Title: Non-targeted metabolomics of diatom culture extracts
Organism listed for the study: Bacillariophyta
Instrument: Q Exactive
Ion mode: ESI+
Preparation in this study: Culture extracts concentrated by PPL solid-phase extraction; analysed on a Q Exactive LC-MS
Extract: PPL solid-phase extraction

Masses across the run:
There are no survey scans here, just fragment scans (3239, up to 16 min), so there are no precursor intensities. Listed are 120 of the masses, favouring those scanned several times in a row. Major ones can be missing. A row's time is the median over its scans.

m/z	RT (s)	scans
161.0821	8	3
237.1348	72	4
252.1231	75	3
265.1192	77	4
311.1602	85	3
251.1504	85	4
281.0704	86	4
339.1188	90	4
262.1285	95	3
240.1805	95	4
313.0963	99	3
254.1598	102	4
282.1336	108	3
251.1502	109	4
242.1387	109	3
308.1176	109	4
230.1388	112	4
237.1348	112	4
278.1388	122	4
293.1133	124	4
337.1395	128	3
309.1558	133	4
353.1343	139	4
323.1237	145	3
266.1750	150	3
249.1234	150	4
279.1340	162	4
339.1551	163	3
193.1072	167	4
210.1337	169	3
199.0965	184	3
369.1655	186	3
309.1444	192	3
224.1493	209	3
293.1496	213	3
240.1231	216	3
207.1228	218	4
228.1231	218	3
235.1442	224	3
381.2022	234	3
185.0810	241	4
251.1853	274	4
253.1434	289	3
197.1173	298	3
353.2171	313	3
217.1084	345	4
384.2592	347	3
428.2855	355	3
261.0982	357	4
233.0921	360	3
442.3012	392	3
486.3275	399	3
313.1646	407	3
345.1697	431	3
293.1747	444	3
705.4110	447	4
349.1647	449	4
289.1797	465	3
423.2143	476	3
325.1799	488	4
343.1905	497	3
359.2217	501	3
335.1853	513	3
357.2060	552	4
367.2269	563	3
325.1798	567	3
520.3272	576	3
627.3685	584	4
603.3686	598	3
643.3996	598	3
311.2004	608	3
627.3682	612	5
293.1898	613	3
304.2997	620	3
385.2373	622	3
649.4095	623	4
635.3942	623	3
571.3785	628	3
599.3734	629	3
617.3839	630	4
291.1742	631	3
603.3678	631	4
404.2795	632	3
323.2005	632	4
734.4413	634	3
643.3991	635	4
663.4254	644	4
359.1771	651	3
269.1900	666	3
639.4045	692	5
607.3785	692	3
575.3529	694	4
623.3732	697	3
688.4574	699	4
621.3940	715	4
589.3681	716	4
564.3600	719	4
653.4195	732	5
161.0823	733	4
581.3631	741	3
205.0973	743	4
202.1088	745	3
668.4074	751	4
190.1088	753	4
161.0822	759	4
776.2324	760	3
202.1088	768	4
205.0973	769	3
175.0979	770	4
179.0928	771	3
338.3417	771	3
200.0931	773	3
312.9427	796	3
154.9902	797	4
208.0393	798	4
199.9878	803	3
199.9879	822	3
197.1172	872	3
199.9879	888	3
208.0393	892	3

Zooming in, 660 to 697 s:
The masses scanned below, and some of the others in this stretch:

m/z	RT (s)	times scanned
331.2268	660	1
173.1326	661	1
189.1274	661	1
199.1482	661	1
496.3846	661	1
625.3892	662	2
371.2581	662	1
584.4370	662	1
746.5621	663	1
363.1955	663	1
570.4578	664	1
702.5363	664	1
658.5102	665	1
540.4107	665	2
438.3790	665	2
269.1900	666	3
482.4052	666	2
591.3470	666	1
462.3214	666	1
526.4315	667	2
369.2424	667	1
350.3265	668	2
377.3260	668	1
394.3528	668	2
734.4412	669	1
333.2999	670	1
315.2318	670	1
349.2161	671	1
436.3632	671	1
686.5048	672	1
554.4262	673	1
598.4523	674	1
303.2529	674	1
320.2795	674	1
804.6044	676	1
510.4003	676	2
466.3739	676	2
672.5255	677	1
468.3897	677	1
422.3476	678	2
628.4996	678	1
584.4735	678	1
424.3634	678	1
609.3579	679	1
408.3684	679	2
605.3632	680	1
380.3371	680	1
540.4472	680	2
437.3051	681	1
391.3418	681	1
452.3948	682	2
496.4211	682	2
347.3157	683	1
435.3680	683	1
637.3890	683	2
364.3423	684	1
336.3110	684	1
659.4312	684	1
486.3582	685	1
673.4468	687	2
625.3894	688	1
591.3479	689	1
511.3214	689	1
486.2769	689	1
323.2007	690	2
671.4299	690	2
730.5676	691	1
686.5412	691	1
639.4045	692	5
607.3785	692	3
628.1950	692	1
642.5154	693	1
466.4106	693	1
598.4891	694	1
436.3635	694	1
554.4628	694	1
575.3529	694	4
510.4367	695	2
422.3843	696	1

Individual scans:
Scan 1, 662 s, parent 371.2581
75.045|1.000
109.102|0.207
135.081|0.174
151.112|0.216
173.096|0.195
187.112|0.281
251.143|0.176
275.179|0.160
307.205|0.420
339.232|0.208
Ion formula probably C24H35O3+.
Annotated peaks: 339.232 C23H31O2+ (CH4O lost) | 307.205 C22H27O+ | 275.179 C21H23+ | 187.112 C13H15O+ | 173.096 C12H13O+ | 151.112 C10H15O+ | 109.102 C8H13+ | 75.045 C3H7O2+

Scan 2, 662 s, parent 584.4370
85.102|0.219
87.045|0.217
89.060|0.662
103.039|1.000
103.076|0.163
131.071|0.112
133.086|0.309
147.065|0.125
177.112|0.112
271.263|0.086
[M+NH4]+ of C29H58O10; a weak lead is CCCCCCCCCCCCCOCCOCCOCCOCCOCCOCCOCCOCC(=O)O or something close to it. Class: Carboxylic acids and derivatives.
Annotated peaks: 271.263 C17H35O2+ | 177.112 C8H17O4+ | 147.065 C6H11O4+ | 131.071 C6H11O3+ | 103.076 C5H11O2+ | 103.039 C4H7O3+ | 89.060 C4H9O2+ | 87.045 C4H7O2+ | 85.102 C6H13+
Structure candidates for C29H58O10 [M+NH4]+, most likely first: CCCCCCCCCCCCCOCCOCCOCCOCCOCCOCCOCCOCC(=O)O 0.41 | something else 0.59

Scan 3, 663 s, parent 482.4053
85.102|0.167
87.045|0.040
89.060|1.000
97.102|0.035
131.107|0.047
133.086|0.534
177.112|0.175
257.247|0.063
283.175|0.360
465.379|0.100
C25H56NO7+; most likely C25H52O7 as [M+NH4]+. No structure assigned. Class: Organooxygen compounds.
Annotated peaks: 465.379 C25H53O7+ (NH3 lost) | 283.175 C12H27O7+ | 257.247 C16H33O2+ | 131.107 C7H15O2+ | 85.102 C6H13+
Structure candidates for C25H52O7 [M+NH4]+, most likely first: CCCCCCCCCCCCCOCCOCCOCCOCCOCCOCCO 0.27 | CCCCCCCCCCCC(C)OCCOCCOCCOCCOCCOCCO (in silico) 0.08 | something else 0.65

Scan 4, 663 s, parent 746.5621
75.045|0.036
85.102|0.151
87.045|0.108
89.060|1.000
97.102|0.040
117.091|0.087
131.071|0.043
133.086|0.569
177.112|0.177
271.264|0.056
[M+NH4]+ of C37H76O13; a weak lead is CCCCCCCCCCCCCOCCOCCOCCOCCOCCOCCOCCOCCOCCOCCOCCOCCO or something close to it.
Annotated peaks: 271.264 C17H35O2+ | 177.112 C8H17O4+ | 131.071 C6H11O3+ | 117.091 C6H13O2+ | 97.102 C7H13+ | 89.060 C4H9O2+ | 87.045 C4H7O2+ | 85.102 C6H13+
Structure candidates for C37H76O13 [M+NH4]+, most likely first: CCCCCCCCCCCCCOCCOCCOCCOCCOCCOCCOCCOCCOCCOCCOCCOCCO 0.37 | CC(C)CCCCCCCCCCOCCOCCOCCOCCOCCOCCOCCOCCOCCOCCOCCOCCO 0.04 | something else 0.59

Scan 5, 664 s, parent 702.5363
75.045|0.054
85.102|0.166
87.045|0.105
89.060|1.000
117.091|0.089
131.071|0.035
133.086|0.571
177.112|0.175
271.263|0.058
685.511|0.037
C35H76NO12+; most likely C35H72O12 as [M+NH4]+. No structure assigned.
Annotated peaks: 271.263 C17H35O2+ | 177.112 C8H17O4+ | 117.091 C6H13O2+ | 89.060 C4H9O2+ | 87.045 C4H7O2+ | 85.102 C6H13+ | 75.045 C3H7O2+
Structure candidates for C35H72O12 [M+NH4]+, most likely first: CCCCCCCCCCCCCOCCOCCOCCOCCOCCOCCOCCOCCOCCOCCOCCO 0.47 | CC(C)CCCCCCCCCCOCCOCCOCCOCCOCCOCCOCCOCCOCCOCCOCCO 0.04 | something else 0.49

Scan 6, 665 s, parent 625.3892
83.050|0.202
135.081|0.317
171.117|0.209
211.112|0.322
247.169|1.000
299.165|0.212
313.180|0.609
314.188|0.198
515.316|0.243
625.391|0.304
Formula candidates: C41H53O5+, score 0.65. The first would be C41H52O5 as [M+H]+. If C41H53O5+: fragment formulas: 515.316 C34H43O4+, 313.180 C20H25O3+, 299.165 C19H23O3+, 247.169 C16H23O2+, 211.112 C15H15O+, 171.117 C13H15+, 83.050 C5H7O+.

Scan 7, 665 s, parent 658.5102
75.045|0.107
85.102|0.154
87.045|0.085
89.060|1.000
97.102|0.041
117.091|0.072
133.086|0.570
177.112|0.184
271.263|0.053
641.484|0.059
C33H72NO11+; most likely C33H68O11 as [M+NH4]+. No structure assigned. Class: Organooxygen compounds.
Annotated peaks: 641.484 C33H69O11+ (NH3 lost) | 271.263 C17H35O2+ | 177.112 C8H17O4+ | 117.091 C6H13O2+ | 97.102 C7H13+ | 89.060 C4H9O2+ | 87.045 C4H7O2+ | 85.102 C6H13+ | 75.045 C3H7O2+
Structure candidates for C33H68O11 [M+NH4]+, most likely first: C13-Alcohol-10-ethoxylate, CCCCCCCCCCCCCOCCOCCOCCOCCOCCOCCOCCOCCOCCOCCO 0.22 | CCCCCCCCCCCC(C)OCCOCCOCCOCCOCCOCCOCCOCCOCCOCCO 0.20 | CC(C)CCCCCCCCCCOCCOCCOCCOCCOCCOCCOCCOCCOCCOCCO 0.05 | something else 0.53

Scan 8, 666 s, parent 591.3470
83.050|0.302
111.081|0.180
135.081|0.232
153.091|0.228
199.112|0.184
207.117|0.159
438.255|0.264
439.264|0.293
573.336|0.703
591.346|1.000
Losses from the precursor: H2O to 573.336. Fragments with one fitting formula: 153.091 C9H13O2+, 111.081 C7H11O+.

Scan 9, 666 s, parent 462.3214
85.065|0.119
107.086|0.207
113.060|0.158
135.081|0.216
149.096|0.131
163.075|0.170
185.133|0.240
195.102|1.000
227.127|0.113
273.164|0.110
C27H44NO5+; most likely C27H40O5 as [M+NH4]+. No structure assigned.
Annotated peaks: 227.127 C12H19O4+ | 195.102 C11H15O3+ | 185.133 C14H17+ | 163.075 C10H11O2+ | 113.060 C6H9O2+ | 107.086 C8H11+ | 85.065 C5H9O+

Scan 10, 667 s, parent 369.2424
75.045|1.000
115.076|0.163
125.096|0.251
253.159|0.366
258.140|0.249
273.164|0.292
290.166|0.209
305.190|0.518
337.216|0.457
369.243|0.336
Ion formula probably C24H33O3+.
Annotated peaks: 369.243 C24H33O3+ precursor | 337.216 C23H29O2+ (CH4O lost) | 305.190 C22H25O+ | 290.166 C21H22O+• | 273.164 C21H21+ | 253.159 C18H21O+ | 125.096 C8H13O+ | 115.076 C6H11O2+ | 75.045 C3H7O2+

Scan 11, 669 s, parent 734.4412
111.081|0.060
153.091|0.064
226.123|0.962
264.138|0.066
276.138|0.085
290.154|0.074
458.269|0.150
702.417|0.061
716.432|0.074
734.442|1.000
Formula candidates: C47H60NO6+, score 0.59. The first would be C47H59NO6 as [M+H]+. If C47H60NO6+: assigned product ions: 716.432 C47H58NO5+, 702.417 C46H56NO5+, 458.269 C30H36NO3+, 290.154 C20H20NO+, 276.138 C19H18NO+, 264.138 C18H18NO+, 226.123 C15H16NO+, 153.091 C9H13O2+, 111.081 C7H11O+.

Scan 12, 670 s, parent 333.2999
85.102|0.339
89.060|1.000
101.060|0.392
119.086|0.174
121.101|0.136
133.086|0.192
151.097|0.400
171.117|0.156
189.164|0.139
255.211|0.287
Ion formula probably C19H41O4+.
Annotated peaks: 151.097 C6H15O4+ | 119.086 C9H11+ | 101.060 C5H9O2+ | 85.102 C6H13+

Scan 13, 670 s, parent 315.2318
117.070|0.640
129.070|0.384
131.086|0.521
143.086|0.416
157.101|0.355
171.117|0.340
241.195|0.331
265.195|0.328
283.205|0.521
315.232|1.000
Tentatively the lipid FA 20:5;O methyl ester (C21H32O3, [M+H-H2O]+).
Annotated peaks: 315.232 C21H31O2+ precursor | 283.205 C20H27O+ (CH4O lost) | 265.195 C20H25+ | 241.195 C18H25+ (C3H6O2 lost) | 171.117 C13H15+ | 157.101 C12H13+ | 143.086 C11H11+ | 131.086 C10H11+ | 129.070 C10H9+ | 117.070 C9H9+

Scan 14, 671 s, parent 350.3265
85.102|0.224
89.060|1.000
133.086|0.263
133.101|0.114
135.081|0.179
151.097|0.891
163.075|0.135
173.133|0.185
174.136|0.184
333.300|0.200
[M+NH4]+ of C19H40O4; a weak lead is 2-[2-(2-tridecoxyethoxy)ethoxy]ethanol, CCCCCCCCCCCCCOCCOCCOCCO or something close to it.
Annotated peaks: 333.300 C19H41O4+ (NH3 lost) | 151.097 C6H15O4+ | 85.102 C6H13+

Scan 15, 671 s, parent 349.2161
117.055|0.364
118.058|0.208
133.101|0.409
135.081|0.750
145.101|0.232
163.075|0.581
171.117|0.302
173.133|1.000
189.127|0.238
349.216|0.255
Ion formula probably C24H29O2+. This scan alone may not settle the call.
Annotated peaks: 349.216 C24H29O2+ precursor | 189.127 C13H17O+ | 173.133 C13H17+ | 171.117 C13H15+ | 163.075 C10H11O2+

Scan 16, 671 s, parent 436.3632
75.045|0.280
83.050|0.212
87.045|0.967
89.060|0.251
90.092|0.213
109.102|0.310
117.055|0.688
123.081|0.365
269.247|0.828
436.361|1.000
Fragments with one fitting formula: 117.055 C5H9O3+, 90.092 C4H12NO+.

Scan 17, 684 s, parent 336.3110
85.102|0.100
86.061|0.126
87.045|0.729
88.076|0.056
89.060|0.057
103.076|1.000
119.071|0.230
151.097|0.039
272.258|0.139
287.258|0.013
Ion formula probably C18H42NO4+.
Annotated peaks: 272.258 C16H34NO2+ | 119.071 C5H11O3+ | 103.076 C5H11O2+ | 87.045 C4H7O2+ | 85.102 C6H13+

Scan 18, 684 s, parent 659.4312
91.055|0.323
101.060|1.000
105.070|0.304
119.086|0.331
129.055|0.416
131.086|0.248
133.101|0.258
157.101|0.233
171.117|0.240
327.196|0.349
Ion formula probably C42H59O6+.
Annotated peaks: 327.196 C21H27O3+ | 171.117 C13H15+ | 157.101 C12H13+ | 131.086 C10H11+ | 129.055 C6H9O3+ | 119.086 C9H11+ | 105.070 C8H9+ | 101.060 C5H9O2+ | 91.055 C7H7+

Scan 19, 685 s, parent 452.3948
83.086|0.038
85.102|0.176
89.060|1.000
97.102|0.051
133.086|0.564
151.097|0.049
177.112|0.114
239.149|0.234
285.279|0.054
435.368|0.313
[M+NH4]+ of C24H50O6; a weak lead is CCCCCCCCCCCCCCOCCOCCOCCOCCOCCO or something close to it. Class: Organooxygen compounds.
Annotated peaks: 435.368 C24H51O6+ (NH3 lost) | 239.149 C10H23O6+ | 151.097 C6H15O4+ | 97.102 C7H13+ | 85.102 C6H13+

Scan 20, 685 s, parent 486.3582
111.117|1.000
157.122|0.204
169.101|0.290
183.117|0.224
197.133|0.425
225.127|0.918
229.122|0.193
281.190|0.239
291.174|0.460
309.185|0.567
Formula candidates: C30H48NO4+, score 0.76. If C30H48NO4+: fragments: 281.190 C20H25O+, 229.122 C15H17O2+, 225.127 C16H17O+, 197.133 C15H17+, 183.117 C14H15+, 169.101 C13H13+, 157.122 C9H17O2+, 111.117 C8H15+.

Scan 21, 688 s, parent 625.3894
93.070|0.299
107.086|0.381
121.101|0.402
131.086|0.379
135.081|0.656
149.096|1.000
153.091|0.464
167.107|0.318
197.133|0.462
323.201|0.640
Formula candidates: C41H53O5+, score 0.73. The first would be C41H52O5 as [M+H]+. If C41H53O5+: fragments: 323.201 C22H27O2+, 197.133 C15H17+, 167.107 C10H15O2+, 153.091 C9H13O2+, 131.086 C10H11+, 107.086 C8H11+, 93.070 C7H9+.

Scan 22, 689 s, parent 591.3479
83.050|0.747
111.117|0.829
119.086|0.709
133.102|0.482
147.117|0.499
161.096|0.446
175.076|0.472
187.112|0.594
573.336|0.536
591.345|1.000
Losses from the precursor: H2O to 573.336. Fragments with one fitting formula: 147.117 C11H15+, 119.086 C9H11+, 111.117 C8H15+.

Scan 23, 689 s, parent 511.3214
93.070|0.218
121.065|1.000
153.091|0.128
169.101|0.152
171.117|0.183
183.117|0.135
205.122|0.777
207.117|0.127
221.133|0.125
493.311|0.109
Formula candidates: C35H43O3+, score 0.89. The first would be C35H42O3 as [M+H]+. If C35H43O3+: fragment formulas: 493.311 C35H41O2+, 221.133 C17H17+, 207.117 C16H15+, 205.122 C13H17O2+, 183.117 C14H15+, 171.117 C13H15+, 169.101 C13H13+, 153.091 C9H13O2+, 121.065 C8H9O+, 93.070 C7H9+. Losses from the precursor: H2O to 493.311.

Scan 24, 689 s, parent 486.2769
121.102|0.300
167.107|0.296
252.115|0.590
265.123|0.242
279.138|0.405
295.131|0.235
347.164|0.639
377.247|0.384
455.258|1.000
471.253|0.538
Formula candidates: C28H41NO4P+, score 0.16. Fragments with one fitting formula: 167.107 C10H15O2+.

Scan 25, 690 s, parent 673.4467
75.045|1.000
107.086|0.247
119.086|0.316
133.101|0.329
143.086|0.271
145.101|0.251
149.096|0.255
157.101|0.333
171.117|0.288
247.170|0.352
Ion formula probably C43H61O6+. Class: Prenol lipids.
Annotated peaks: 247.170 C16H23O2+ | 171.117 C13H15+ | 157.101 C12H13+ | 143.086 C11H11+ | 119.086 C9H11+ | 107.086 C8H11+ | 75.045 C3H7O2+

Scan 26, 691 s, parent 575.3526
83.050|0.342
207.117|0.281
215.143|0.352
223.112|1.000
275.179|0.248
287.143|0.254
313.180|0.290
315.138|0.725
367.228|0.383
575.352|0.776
Unassigned.

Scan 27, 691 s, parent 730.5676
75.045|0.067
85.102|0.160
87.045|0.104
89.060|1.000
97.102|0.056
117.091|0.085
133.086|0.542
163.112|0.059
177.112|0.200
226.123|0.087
[M+NH4]+ of C37H76O12; a weak lead is CCCCCCCCCCCCCCCOCCOCCOCCOCCOCCOCCOCCOCCOCCOCCOCCO or something close to it. Class: Organooxygen compounds.
Annotated peaks: 226.123 C15H16NO+ | 177.112 C8H17O4+ | 163.112 C11H15O+ | 117.091 C6H13O2+ | 97.102 C7H13+ | 89.060 C4H9O2+ | 87.045 C4H7O2+ | 85.102 C6H13+ | 75.045 C3H7O2+
Structure candidates for C37H76O12 [M+NH4]+, most likely first: CCCCCCCCCCCCCCCOCCOCCOCCOCCOCCOCCOCCOCCOCCOCCOCCO 0.41 | something else 0.59

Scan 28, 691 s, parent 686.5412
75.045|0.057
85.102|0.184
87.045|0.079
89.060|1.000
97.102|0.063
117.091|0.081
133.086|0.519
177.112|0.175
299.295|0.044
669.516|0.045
[M+NH4]+ of C35H72O11; a weak lead is CCCCCCCCCCCCCCCOCCOCCOCCOCCOCCOCCOCCOCCOCCOCCO or something close to it. Class: Organooxygen compounds.
Annotated peaks: 669.516 C35H73O11+ (NH3 lost) | 299.295 C19H39O2+ | 177.112 C8H17O4+ | 117.091 C6H13O2+ | 97.102 C7H13+ | 89.060 C4H9O2+ | 87.045 C4H7O2+ | 85.102 C6H13+ | 75.045 C3H7O2+
Structure candidates for C35H72O11 [M+NH4]+, most likely first: CCCCCCCCCCCCCCCOCCOCCOCCOCCOCCOCCOCCOCCOCCOCCO 0.40 | something else 0.60

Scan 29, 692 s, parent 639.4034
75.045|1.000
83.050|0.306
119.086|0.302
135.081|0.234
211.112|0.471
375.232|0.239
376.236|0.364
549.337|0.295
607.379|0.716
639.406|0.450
Fragments with one fitting formula: 119.086 C9H11+.

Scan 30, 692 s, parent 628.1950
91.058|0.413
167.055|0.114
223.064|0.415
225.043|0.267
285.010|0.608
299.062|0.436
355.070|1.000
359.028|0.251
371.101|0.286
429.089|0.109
Likely siloxane background ion.

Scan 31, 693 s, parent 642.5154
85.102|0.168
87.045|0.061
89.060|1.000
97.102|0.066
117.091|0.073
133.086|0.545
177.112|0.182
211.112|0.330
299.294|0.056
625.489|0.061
[M+NH4]+ of C33H68O10; a weak lead is CCCCCCCCCCCCCCCOCCOCCOCCOCCOCCOCCOCCOCCOCCO or something close to it.
Annotated peaks: 625.489 C33H69O10+ (NH3 lost) | 299.294 C19H39O2+ | 211.112 C15H15O+ | 177.112 C8H17O4+ | 117.091 C6H13O2+ | 97.102 C7H13+ | 89.060 C4H9O2+ | 87.045 C4H7O2+ | 85.102 C6H13+
Structure candidates for C33H68O10 [M+NH4]+, most likely first: CCCCCCCCCCCCCCCOCCOCCOCCOCCOCCOCCOCCOCCOCCO 0.16 | something else 0.84

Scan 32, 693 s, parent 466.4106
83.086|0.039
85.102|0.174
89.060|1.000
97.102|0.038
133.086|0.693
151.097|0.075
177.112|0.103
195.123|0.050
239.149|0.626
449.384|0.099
[M+NH4]+ of C25H52O6; a weak lead is CCCCCCCCCCCCCCCOCCOCCOCCOCCOCCO or something close to it.
Annotated peaks: 449.384 C25H53O6+ (NH3 lost) | 239.149 C10H23O6+ | 195.123 C8H19O5+ | 151.097 C6H15O4+ | 85.102 C6H13+

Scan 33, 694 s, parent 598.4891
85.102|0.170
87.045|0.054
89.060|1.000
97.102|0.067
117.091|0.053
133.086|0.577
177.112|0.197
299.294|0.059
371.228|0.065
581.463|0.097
[M+NH4]+ of C31H64O9; a weak lead is CCCCCCCCCCCCCCCOCCOCCOCCOCCOCCOCCOCCOCCO or something close to it. Class: Organooxygen compounds.
Annotated peaks: 581.463 C31H65O9+ (NH3 lost) | 371.228 C16H35O9+ | 299.294 C19H39O2+ | 117.091 C6H13O2+ | 97.102 C7H13+ | 87.045 C4H7O2+ | 85.102 C6H13+

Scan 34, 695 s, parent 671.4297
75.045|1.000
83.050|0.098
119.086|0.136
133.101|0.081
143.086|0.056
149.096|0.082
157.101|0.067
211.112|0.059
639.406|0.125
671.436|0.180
Fragments with one fitting formula: 157.101 C12H13+, 143.086 C11H11+, 119.086 C9H11+.

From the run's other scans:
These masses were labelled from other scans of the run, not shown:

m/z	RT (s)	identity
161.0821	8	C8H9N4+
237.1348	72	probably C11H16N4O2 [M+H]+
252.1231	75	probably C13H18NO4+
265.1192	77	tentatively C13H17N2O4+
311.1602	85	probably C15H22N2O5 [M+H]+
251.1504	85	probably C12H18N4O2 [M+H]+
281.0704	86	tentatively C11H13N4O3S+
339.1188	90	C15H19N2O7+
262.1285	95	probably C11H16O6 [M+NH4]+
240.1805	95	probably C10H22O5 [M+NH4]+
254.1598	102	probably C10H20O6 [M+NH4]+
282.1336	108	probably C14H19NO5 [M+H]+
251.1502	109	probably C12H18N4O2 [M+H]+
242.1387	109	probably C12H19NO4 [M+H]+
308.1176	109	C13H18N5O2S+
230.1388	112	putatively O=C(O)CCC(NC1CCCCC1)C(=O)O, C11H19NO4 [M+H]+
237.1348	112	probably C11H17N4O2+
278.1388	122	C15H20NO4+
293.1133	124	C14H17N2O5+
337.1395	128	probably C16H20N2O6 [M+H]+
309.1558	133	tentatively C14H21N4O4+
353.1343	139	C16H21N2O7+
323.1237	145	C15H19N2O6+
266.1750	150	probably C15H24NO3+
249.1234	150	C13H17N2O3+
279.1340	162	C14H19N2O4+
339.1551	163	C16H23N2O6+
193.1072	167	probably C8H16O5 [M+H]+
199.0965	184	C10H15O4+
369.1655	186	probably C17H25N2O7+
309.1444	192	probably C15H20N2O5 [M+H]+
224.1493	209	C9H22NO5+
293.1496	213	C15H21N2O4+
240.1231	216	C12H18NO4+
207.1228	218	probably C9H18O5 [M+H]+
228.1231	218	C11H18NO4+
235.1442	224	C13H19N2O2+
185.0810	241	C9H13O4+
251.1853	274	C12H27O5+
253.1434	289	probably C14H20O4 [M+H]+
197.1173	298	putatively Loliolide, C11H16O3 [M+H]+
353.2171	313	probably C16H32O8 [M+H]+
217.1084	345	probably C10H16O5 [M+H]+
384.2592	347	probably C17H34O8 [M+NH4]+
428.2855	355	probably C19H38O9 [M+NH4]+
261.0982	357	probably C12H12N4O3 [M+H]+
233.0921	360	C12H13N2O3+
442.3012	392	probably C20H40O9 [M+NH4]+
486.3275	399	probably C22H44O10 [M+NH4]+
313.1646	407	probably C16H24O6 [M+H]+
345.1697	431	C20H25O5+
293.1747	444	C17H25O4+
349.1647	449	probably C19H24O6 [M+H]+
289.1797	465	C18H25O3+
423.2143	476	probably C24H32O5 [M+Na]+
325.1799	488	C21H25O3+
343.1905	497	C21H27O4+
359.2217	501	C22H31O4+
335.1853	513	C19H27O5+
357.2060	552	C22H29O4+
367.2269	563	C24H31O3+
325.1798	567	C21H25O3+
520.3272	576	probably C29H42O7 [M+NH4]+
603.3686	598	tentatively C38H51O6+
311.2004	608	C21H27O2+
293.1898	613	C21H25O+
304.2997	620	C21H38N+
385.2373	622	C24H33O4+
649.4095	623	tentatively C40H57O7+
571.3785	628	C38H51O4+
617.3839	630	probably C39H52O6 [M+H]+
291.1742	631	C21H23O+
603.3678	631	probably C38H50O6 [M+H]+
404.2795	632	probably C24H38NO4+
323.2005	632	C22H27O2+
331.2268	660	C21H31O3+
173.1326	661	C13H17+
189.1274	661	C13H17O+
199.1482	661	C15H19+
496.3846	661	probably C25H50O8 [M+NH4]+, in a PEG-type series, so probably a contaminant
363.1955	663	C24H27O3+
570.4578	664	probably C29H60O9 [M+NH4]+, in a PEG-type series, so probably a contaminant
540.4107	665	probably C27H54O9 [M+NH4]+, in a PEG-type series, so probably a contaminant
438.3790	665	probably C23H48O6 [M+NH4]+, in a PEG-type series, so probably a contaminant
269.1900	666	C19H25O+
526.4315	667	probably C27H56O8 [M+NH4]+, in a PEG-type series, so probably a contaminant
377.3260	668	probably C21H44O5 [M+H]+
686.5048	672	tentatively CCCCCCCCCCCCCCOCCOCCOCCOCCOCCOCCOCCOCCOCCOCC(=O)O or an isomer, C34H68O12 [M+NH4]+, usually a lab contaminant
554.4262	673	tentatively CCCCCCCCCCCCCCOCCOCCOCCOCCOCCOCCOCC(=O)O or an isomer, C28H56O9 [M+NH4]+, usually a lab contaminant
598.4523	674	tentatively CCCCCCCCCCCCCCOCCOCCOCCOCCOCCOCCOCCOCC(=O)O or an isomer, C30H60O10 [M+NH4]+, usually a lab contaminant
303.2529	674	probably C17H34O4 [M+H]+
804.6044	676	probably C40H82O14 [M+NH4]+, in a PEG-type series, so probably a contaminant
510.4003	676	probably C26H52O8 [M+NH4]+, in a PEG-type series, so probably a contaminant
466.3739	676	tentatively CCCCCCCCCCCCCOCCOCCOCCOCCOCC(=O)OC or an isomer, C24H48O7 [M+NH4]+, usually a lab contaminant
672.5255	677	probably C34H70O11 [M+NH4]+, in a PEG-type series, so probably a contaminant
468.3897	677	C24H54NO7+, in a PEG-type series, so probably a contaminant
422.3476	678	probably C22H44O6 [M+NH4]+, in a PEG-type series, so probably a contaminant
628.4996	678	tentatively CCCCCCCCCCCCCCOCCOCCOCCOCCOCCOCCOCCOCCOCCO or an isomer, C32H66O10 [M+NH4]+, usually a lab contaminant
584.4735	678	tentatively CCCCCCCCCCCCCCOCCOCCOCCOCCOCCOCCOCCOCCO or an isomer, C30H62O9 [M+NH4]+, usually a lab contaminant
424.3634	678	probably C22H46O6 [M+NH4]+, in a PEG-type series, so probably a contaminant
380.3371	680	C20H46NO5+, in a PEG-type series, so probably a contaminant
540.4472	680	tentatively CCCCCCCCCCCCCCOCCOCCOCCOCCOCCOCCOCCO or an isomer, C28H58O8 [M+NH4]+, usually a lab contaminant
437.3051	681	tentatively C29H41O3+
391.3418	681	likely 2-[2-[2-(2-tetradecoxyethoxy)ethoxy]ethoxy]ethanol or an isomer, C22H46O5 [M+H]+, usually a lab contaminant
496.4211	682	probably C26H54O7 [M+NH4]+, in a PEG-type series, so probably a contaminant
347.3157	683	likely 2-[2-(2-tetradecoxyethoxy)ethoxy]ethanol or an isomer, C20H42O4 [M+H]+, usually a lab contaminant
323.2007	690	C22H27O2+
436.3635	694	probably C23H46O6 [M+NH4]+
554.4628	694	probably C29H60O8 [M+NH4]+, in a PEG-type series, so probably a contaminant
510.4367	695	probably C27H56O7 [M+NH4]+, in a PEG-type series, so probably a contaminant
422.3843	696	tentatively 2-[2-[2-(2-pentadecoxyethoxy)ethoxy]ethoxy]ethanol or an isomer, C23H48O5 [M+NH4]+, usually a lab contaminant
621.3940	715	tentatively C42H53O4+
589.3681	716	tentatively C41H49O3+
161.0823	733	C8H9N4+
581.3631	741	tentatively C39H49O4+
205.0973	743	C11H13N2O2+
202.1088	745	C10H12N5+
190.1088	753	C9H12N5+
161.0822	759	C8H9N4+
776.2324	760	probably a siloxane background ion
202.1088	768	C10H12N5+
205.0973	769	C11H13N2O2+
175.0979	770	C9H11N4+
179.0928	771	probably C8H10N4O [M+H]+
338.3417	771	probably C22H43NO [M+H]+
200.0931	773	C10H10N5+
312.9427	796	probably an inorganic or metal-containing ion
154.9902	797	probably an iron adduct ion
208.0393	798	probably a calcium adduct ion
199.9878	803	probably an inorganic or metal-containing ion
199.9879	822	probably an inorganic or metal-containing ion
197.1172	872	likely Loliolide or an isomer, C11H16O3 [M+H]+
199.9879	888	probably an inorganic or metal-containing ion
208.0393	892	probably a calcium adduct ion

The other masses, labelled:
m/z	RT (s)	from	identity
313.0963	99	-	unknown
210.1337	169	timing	probably [M+NH4]+ of the molecule that gives 193.1072 (C8H16O5)
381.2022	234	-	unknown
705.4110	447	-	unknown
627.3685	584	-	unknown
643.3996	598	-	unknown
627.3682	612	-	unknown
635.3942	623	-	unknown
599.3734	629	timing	probably [M+H-H2O]+ of the molecule that gives 617.3839 (C39H52O6)
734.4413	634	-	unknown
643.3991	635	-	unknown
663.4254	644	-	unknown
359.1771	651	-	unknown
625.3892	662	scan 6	unknown
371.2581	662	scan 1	tentatively C24H35O3+
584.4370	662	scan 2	tentatively CCCCCCCCCCCCCOCCOCCOCCOCCOCCOCCOCCOCC(=O)O or an isomer, C29H58O10 [M+NH4]+, usually a lab contaminant
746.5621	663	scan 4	tentatively CCCCCCCCCCCCCOCCOCCOCCOCCOCCOCCOCCOCCOCCOCCOCCOCCO or an isomer, C37H76O13 [M+NH4]+, usually a lab contaminant
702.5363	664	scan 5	probably C35H72O12 [M+NH4]+
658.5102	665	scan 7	probably C33H68O11 [M+NH4]+
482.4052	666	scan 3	probably C25H52O7 [M+NH4]+, in a PEG-type series, so probably a contaminant
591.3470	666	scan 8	unknown
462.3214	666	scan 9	probably C27H40O5 [M+NH4]+
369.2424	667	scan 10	tentatively C24H33O3+
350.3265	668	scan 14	tentatively 2-[2-(2-tridecoxyethoxy)ethoxy]ethanol or an isomer, C19H40O4 [M+NH4]+, usually a lab contaminant
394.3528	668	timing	probably [M+NH4]+ of the molecule that gives 377.3260 (C21H44O5)
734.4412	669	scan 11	unknown
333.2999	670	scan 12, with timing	probably [M+H]+ of the molecule that gives 350.3265 (tentatively 2-[2-(2-tridecoxyethoxy)ethoxy]ethanol or an isomer), usually a lab contaminant
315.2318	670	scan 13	tentatively FA 20:5;O methyl ester, C21H32O3 [M+H-H2O]+
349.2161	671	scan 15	tentatively C24H29O2+
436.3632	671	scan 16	unknown
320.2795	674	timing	probably [M+NH4]+ of the molecule that gives 303.2529 (C17H34O4)
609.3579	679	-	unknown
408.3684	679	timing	probably [M+NH4]+ of the molecule that gives 391.3418 (C22H46O5), usually a lab contaminant
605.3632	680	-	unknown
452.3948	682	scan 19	tentatively CCCCCCCCCCCCCCOCCOCCOCCOCCOCCO or an isomer, C24H50O6 [M+NH4]+, usually a lab contaminant
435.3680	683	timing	probably [M+H]+ of the molecule that gives 452.3948 (tentatively CCCCCCCCCCCCCCOCCOCCOCCOCCOCCO or an isomer), usually a lab contaminant
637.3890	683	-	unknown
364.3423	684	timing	probably [M+NH4]+ of the molecule that gives 347.3157 (likely 2-[2-(2-tetradecoxyethoxy)ethoxy]ethanol or an isomer), usually a lab contaminant
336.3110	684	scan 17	tentatively C18H42NO4+, in a PEG-type series, so probably a contaminant
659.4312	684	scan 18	tentatively C42H59O6+
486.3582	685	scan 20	unknown
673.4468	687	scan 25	tentatively C43H61O6+
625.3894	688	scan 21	unknown
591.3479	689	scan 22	unknown
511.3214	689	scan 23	unknown
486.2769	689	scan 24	unknown
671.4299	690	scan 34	unknown
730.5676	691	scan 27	tentatively CCCCCCCCCCCCCCCOCCOCCOCCOCCOCCOCCOCCOCCOCCOCCOCCO or an isomer, C37H76O12 [M+NH4]+, usually a lab contaminant
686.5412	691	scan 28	tentatively CCCCCCCCCCCCCCCOCCOCCOCCOCCOCCOCCOCCOCCOCCOCCO or an isomer, C35H72O11 [M+NH4]+, usually a lab contaminant
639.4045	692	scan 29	unknown
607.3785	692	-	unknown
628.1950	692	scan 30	probably a siloxane background ion
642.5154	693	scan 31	tentatively CCCCCCCCCCCCCCCOCCOCCOCCOCCOCCOCCOCCOCCOCCO or an isomer, C33H68O10 [M+NH4]+, usually a lab contaminant
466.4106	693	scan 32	tentatively CCCCCCCCCCCCCCCOCCOCCOCCOCCOCCO or an isomer, C25H52O6 [M+NH4]+, usually a lab contaminant
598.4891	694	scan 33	tentatively CCCCCCCCCCCCCCCOCCOCCOCCOCCOCCOCCOCCOCCO or an isomer, C31H64O9 [M+NH4]+, usually a lab contaminant
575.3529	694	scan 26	unknown
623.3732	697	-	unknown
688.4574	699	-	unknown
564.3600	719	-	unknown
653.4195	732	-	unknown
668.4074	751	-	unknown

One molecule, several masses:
- At 167 s, 2 masses probably come from one molecule, C8H16O5: 193.1072 [M+H]+ and 210.1337 [M+NH4]+.
- At 630 s, 2 masses probably come from one molecule, C39H52O6: 617.3839 [M+H]+ and 599.3734 [M+H-H2O]+.
- At 668 s, 2 masses probably come from one molecule, tentatively 2-[2-(2-tridecoxyethoxy)ethoxy]ethanol or an isomer (C19H40O4), usually a lab contaminant: 350.3265 [M+NH4]+ and 333.2999 [M+H]+.
- At 668 s, 2 masses probably come from one molecule, C21H44O5: 377.3260 [M+H]+ and 394.3528 [M+NH4]+.
- At 674 s, 2 masses probably come from one molecule, C17H34O4: 303.2529 [M+H]+ and 320.2795 [M+NH4]+.
- At 681 s, 2 masses probably come from one molecule, likely 2-[2-[2-(2-tetradecoxyethoxy)ethoxy]ethoxy]ethanol or an isomer (C22H46O5), usually a lab contaminant: 391.3418 [M+H]+ and 408.3684 [M+NH4]+.
- At 682 s, 2 masses probably come from one molecule, tentatively CCCCCCCCCCCCCCOCCOCCOCCOCCOCCO or an isomer (C24H50O6), usually a lab contaminant: 452.3948 [M+NH4]+ and 435.3680 [M+H]+.
- At 683 s, 2 masses probably come from one molecule, likely 2-[2-(2-tetradecoxyethoxy)ethoxy]ethanol or an isomer (C20H42O4), usually a lab contaminant: 347.3157 [M+H]+ and 364.3423 [M+NH4]+.